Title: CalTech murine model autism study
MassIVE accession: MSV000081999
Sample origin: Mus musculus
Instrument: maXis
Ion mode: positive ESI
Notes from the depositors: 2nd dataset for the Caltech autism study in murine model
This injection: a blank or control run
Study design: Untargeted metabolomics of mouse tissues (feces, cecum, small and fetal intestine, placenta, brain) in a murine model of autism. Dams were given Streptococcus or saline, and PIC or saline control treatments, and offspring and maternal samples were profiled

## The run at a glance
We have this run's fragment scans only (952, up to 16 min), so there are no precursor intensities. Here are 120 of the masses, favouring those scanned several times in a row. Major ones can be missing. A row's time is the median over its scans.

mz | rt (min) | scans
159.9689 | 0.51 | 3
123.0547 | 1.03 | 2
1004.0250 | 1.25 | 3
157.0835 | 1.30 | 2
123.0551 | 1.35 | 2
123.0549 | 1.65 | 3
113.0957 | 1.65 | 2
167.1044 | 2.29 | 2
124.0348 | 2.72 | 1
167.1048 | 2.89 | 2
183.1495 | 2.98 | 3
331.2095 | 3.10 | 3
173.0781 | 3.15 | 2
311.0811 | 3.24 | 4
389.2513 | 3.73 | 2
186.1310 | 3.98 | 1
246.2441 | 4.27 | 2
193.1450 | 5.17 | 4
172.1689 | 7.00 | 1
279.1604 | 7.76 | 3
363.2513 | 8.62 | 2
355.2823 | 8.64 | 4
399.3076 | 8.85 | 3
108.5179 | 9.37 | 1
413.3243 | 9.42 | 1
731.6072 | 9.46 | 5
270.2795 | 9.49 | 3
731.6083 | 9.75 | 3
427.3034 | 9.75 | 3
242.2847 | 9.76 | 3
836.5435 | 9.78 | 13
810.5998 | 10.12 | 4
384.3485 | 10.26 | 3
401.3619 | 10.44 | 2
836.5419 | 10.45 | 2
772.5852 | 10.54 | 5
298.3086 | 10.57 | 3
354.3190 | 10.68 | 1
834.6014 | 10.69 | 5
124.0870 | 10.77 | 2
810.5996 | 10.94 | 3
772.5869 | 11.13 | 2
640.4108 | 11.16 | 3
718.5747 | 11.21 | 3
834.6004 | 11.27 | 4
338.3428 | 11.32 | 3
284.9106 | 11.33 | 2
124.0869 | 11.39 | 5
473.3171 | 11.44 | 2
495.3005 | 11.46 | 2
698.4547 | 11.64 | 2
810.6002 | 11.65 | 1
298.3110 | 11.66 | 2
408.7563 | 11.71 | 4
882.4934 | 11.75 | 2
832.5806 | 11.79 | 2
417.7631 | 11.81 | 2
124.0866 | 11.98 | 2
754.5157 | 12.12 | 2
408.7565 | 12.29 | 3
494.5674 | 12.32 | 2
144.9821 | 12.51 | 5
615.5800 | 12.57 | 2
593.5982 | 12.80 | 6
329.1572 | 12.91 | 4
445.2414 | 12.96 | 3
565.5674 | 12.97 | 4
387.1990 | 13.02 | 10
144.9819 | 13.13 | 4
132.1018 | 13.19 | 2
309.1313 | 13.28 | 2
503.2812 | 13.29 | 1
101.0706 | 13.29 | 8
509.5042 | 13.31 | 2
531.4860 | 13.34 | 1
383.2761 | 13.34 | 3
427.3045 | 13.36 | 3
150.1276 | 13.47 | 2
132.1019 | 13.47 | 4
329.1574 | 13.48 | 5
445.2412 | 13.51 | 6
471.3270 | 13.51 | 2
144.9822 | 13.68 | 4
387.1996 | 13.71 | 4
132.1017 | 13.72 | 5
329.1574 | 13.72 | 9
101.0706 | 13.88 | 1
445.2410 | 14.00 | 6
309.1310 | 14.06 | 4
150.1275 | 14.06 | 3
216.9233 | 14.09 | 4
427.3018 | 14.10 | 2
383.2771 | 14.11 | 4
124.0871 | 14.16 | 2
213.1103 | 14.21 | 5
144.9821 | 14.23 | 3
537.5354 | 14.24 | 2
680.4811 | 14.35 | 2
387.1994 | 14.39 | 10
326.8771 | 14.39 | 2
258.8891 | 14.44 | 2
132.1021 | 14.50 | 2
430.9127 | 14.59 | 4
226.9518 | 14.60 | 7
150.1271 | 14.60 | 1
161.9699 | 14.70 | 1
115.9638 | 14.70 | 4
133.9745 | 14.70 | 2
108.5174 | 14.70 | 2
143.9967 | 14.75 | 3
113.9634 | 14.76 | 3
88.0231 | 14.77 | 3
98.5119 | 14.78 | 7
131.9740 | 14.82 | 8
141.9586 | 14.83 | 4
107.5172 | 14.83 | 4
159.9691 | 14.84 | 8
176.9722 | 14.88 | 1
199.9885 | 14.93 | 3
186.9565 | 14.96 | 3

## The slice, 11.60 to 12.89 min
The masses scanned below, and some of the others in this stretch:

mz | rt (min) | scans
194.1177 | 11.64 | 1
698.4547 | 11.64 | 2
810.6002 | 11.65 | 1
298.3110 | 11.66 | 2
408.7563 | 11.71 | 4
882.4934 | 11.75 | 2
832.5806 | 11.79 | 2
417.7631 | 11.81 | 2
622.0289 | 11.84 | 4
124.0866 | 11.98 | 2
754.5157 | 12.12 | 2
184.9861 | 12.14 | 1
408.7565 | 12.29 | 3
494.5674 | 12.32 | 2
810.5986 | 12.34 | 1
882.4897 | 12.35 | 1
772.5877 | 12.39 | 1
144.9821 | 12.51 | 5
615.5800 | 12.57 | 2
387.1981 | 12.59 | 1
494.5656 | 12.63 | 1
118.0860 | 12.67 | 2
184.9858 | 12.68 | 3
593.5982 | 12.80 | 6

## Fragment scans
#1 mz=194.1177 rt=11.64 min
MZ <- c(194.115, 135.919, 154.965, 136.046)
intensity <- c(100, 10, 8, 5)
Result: Ion formula probably C11H16NO2+.

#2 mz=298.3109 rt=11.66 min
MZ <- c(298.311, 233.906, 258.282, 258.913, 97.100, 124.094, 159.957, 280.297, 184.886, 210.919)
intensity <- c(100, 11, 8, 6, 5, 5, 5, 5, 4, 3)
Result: Ion formula probably C19H40NO+.

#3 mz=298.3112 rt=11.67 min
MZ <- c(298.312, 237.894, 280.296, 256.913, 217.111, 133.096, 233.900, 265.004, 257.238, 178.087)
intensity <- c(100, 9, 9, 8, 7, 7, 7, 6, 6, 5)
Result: Ion formula probably C19H40NO+. A better scan would help confirm this.

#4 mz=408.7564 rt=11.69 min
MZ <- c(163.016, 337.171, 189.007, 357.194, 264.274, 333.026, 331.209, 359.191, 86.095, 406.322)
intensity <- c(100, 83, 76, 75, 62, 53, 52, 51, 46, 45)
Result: No formula scored well. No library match.

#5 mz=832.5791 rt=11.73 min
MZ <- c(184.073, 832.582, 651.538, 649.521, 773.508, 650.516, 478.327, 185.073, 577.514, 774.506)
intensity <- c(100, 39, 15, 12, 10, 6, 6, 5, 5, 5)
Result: Tentatively the lipid PC 40:7 (C48H82NO8P, [M+H]+). A better scan would help confirm this.
Fragment ions: 184.073 = C5H15NO4P+ | 651.538 = C43H71O4+ | 773.508 = C45H74O8P+ | 774.506 = C44H73NO8P+ | 832.582 = C48H83NO8P+ (precursor)

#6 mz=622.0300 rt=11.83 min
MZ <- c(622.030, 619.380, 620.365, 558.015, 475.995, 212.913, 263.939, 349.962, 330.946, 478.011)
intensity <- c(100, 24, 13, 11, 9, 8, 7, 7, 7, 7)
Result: Mass differences fit CH2O2 + H2O to 558.015. No formula scored well. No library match.

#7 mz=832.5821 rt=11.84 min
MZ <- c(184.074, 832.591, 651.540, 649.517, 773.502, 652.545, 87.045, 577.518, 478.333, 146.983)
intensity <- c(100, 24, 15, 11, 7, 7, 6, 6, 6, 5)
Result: Ion C48H83NO8P+, likely [M+H]+ of C48H82NO8P; structure open.
Fragment ions: 87.045 = C4H7O2+ | 146.983 = C4H4O4P+ | 184.074 = C5H15NO4P+ | 577.518 = C37H69O4+ | 832.591 = C48H83NO8P+ (precursor)

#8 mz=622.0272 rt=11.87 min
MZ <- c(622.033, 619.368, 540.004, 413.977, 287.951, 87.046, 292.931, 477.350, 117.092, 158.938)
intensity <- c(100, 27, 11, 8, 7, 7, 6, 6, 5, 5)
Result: No formula scored well. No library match.

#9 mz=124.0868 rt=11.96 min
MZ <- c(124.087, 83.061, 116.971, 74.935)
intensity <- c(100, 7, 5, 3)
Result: Ion formula probably C6H10N3+.

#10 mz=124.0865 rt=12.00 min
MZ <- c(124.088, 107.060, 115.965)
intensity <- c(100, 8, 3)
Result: Ion C6H10N3+, likely [M+H]+ of C6H9N3; structure open. A better scan would help confirm this.
Fragment ions: 107.060 = C6H7N2+ | 124.088 = C6H10N3+ (precursor)
Chance of each structure for C6H9N3 [M+H]+: 2-amino-4,6-dimethylpyrimidine, Cc1cc(C)nc(N)n1: 0.28 | 2,5-dimethylpyrimidin-4-amine, Cc1ncc(C)c(N)n1: 0.07 | benzene-1,2,4-triamine, Nc1ccc(N)c(N)c1: 0.03 | none of these: 0.62

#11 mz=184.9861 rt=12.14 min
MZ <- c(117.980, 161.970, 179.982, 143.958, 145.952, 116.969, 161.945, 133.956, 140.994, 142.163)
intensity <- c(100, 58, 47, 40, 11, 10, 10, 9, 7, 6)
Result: Likely inorganic or metal-containing ion.

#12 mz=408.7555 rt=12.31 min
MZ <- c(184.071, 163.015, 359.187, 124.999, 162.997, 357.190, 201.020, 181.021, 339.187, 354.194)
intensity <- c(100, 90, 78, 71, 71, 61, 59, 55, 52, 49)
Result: No formula scored well. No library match.

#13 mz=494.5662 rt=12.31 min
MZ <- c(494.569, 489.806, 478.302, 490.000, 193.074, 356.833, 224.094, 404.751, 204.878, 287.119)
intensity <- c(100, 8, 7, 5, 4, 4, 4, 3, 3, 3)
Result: Ion formula probably C34H72N+. A better scan would help confirm this.

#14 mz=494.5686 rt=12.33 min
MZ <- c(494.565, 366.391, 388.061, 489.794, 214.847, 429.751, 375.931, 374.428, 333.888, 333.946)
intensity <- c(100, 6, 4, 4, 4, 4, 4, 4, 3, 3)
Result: Ion formula probably C34H72N+. A better scan would help confirm this.

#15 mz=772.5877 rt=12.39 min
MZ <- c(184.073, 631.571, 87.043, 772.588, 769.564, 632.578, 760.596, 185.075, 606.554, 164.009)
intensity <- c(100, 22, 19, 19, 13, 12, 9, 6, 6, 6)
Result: Ion formula probably C43H83NO8P+. Likely class: Glycerophospholipids.
Fragment ions: 87.043 = C4H7O2+ | 184.073 = C5H15NO4P+ | 606.554 = C35H77NO4P+ | 772.588 = C43H83NO8P+ (precursor)

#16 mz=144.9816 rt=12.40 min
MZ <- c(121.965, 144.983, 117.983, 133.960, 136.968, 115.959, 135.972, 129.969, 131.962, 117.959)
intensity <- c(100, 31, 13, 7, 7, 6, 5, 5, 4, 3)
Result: Likely inorganic or metal-containing ion. A better scan would help confirm this.

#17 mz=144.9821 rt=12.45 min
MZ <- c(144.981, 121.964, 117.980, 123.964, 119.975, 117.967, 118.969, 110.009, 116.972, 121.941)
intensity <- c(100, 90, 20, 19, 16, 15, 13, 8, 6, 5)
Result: Likely inorganic or metal-containing ion.

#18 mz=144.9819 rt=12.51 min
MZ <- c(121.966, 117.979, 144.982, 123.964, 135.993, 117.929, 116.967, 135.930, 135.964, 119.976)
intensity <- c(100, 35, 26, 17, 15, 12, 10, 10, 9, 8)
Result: Likely inorganic or metal-containing ion.

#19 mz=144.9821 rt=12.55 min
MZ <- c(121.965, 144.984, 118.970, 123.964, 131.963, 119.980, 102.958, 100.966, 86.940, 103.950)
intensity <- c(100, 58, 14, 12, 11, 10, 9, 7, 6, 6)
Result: Likely inorganic or metal-containing ion.

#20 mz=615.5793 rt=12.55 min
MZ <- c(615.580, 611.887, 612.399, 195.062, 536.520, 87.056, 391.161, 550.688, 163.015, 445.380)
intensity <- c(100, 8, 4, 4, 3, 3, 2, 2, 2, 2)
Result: Ion formula probably C38H76N2NaO2+. This ion alone may not settle the call.

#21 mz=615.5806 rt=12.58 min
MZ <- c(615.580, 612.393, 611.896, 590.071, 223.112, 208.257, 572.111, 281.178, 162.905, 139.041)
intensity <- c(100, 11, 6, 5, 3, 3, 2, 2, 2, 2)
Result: Ion formula probably C38H76N2NaO2+. This ion alone may not settle the call.

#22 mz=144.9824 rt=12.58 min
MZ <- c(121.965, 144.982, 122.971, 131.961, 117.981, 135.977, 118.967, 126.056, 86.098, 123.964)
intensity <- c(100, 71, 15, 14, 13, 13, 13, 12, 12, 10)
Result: Likely inorganic or metal-containing ion.

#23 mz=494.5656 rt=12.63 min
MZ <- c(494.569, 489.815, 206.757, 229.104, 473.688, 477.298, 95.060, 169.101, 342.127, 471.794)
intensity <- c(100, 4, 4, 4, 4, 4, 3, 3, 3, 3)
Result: Ion formula probably C34H72N+. A better scan would help confirm this.

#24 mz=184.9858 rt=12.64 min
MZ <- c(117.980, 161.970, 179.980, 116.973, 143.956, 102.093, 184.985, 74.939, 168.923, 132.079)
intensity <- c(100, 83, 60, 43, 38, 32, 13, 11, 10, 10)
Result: Likely inorganic or metal-containing ion.

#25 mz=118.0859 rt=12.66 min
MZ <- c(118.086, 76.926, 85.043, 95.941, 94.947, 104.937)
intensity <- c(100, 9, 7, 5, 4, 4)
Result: Ion formula probably C5H12NO2+.

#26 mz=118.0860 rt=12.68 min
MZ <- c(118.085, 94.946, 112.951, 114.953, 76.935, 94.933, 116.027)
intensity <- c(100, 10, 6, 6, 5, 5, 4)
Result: Ion formula probably C5H12NO2+.

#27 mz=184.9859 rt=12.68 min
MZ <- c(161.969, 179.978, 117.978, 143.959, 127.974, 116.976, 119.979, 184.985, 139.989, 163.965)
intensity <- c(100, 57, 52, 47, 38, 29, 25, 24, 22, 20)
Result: Likely inorganic or metal-containing ion.

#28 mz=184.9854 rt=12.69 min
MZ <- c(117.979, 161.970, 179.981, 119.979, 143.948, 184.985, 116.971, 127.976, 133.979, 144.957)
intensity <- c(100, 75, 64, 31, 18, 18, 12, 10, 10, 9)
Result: Likely inorganic or metal-containing ion.

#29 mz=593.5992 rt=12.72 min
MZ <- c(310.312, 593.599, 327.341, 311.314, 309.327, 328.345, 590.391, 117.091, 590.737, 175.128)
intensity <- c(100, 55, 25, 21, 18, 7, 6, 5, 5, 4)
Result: Tentatively CCCCCCCCCCCCCCCCCC(=O)NCCNC(=O)CCCCCCCCCCCCCCCCC or a related isomer (C38H76N2O2, [M+H]+). A better scan would help confirm this.
Fragment ions: 117.091 = C6H13O2+ | 309.327 = C20H41N2+ | 310.312 = C20H40NO+ | 593.599 = C38H77N2O2+ (precursor)

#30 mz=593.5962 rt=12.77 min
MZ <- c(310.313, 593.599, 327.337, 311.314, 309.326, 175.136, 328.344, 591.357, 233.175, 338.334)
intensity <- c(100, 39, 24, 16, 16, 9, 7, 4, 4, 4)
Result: The ion is C38H77N2O2+. A better scan would help confirm this.

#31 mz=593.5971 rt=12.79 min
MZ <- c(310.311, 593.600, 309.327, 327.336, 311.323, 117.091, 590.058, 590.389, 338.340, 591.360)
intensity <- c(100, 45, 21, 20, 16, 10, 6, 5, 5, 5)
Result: Tentatively CCCCCCCCCCCCCCCCCC(=O)NCCNC(=O)CCCCCCCCCCCCCCCCC or a related isomer (C38H76N2O2, [M+H]+).
Fragment ions: 117.091 = C6H13O2+ | 309.327 = C20H41N2+ | 310.311 = C20H40NO+ | 327.336 = C20H43N2O+ | 338.340 = C22H44NO+ | 593.600 = C38H77N2O2+ (precursor)

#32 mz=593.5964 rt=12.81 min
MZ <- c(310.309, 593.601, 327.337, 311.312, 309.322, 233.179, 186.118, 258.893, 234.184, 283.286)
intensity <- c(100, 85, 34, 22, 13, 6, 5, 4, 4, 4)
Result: Tentatively CCCCCCCCCCCCCCCCCC(=O)NCCNC(=O)CCCCCCCCCCCCCCCCC or a related isomer (C38H76N2O2, [M+H]+). A better scan would help confirm this.
Fragment ions: 310.309 = C20H40NO+ | 327.337 = C20H43N2O+ | 593.601 = C38H77N2O2+ (precursor)

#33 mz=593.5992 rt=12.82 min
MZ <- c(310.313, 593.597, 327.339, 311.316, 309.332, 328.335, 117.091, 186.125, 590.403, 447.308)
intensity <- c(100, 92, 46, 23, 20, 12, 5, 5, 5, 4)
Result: The ion is C38H77N2O2+. A better scan would help confirm this.

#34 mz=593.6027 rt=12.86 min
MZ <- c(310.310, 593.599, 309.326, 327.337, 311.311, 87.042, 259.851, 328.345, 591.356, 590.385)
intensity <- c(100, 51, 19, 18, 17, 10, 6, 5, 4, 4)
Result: Tentatively CCCCCCCCCCCCCCCCCC(=O)NCCNC(=O)CCCCCCCCCCCCCCCCC or a related isomer (C38H76N2O2, [M+H]+).
Fragment ions: 309.326 = C20H41N2+ | 310.310 = C20H40NO+ | 327.337 = C20H43N2O+ | 593.599 = C38H77N2O2+ (precursor)

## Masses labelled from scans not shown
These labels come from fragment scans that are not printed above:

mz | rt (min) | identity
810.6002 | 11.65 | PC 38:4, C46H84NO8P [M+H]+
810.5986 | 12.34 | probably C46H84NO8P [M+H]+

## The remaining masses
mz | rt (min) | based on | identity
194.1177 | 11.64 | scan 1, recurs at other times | tentatively C11H16NO2+ (perhaps background, or a peak's tail)
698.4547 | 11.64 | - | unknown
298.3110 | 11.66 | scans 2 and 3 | tentatively C19H40NO+
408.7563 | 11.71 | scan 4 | unknown
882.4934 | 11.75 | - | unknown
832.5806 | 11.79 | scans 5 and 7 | tentatively PC 40:7, C48H82NO8P [M+H]+
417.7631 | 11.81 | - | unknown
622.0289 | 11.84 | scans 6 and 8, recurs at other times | unknown (perhaps background, or a peak's tail)
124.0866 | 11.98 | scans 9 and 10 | probably C6H9N3 [M+H]+
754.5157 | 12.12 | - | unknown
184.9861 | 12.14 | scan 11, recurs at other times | probably an inorganic or metal-containing ion (perhaps background, or a peak's tail)
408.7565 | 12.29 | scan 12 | unknown
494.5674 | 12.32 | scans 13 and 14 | tentatively C34H72N+
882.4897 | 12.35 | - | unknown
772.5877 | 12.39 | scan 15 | tentatively C43H83NO8P+
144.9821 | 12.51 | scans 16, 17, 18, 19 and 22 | probably an inorganic or metal-containing ion
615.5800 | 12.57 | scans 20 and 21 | tentatively C38H76N2NaO2+
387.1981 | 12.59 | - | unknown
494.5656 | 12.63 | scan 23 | tentatively C34H72N+
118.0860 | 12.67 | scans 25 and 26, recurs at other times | tentatively C5H12NO2+ (perhaps background, or a peak's tail)
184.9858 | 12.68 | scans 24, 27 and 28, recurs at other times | probably an inorganic or metal-containing ion (perhaps background, or a peak's tail)
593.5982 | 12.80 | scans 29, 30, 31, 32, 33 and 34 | tentatively CCCCCCCCCCCCCCCCCC(=O)NCCNC(=O)CCCCCCCCCCCCCCCCC or an isomer, C38H76N2O2 [M+H]+, usually a lab contaminant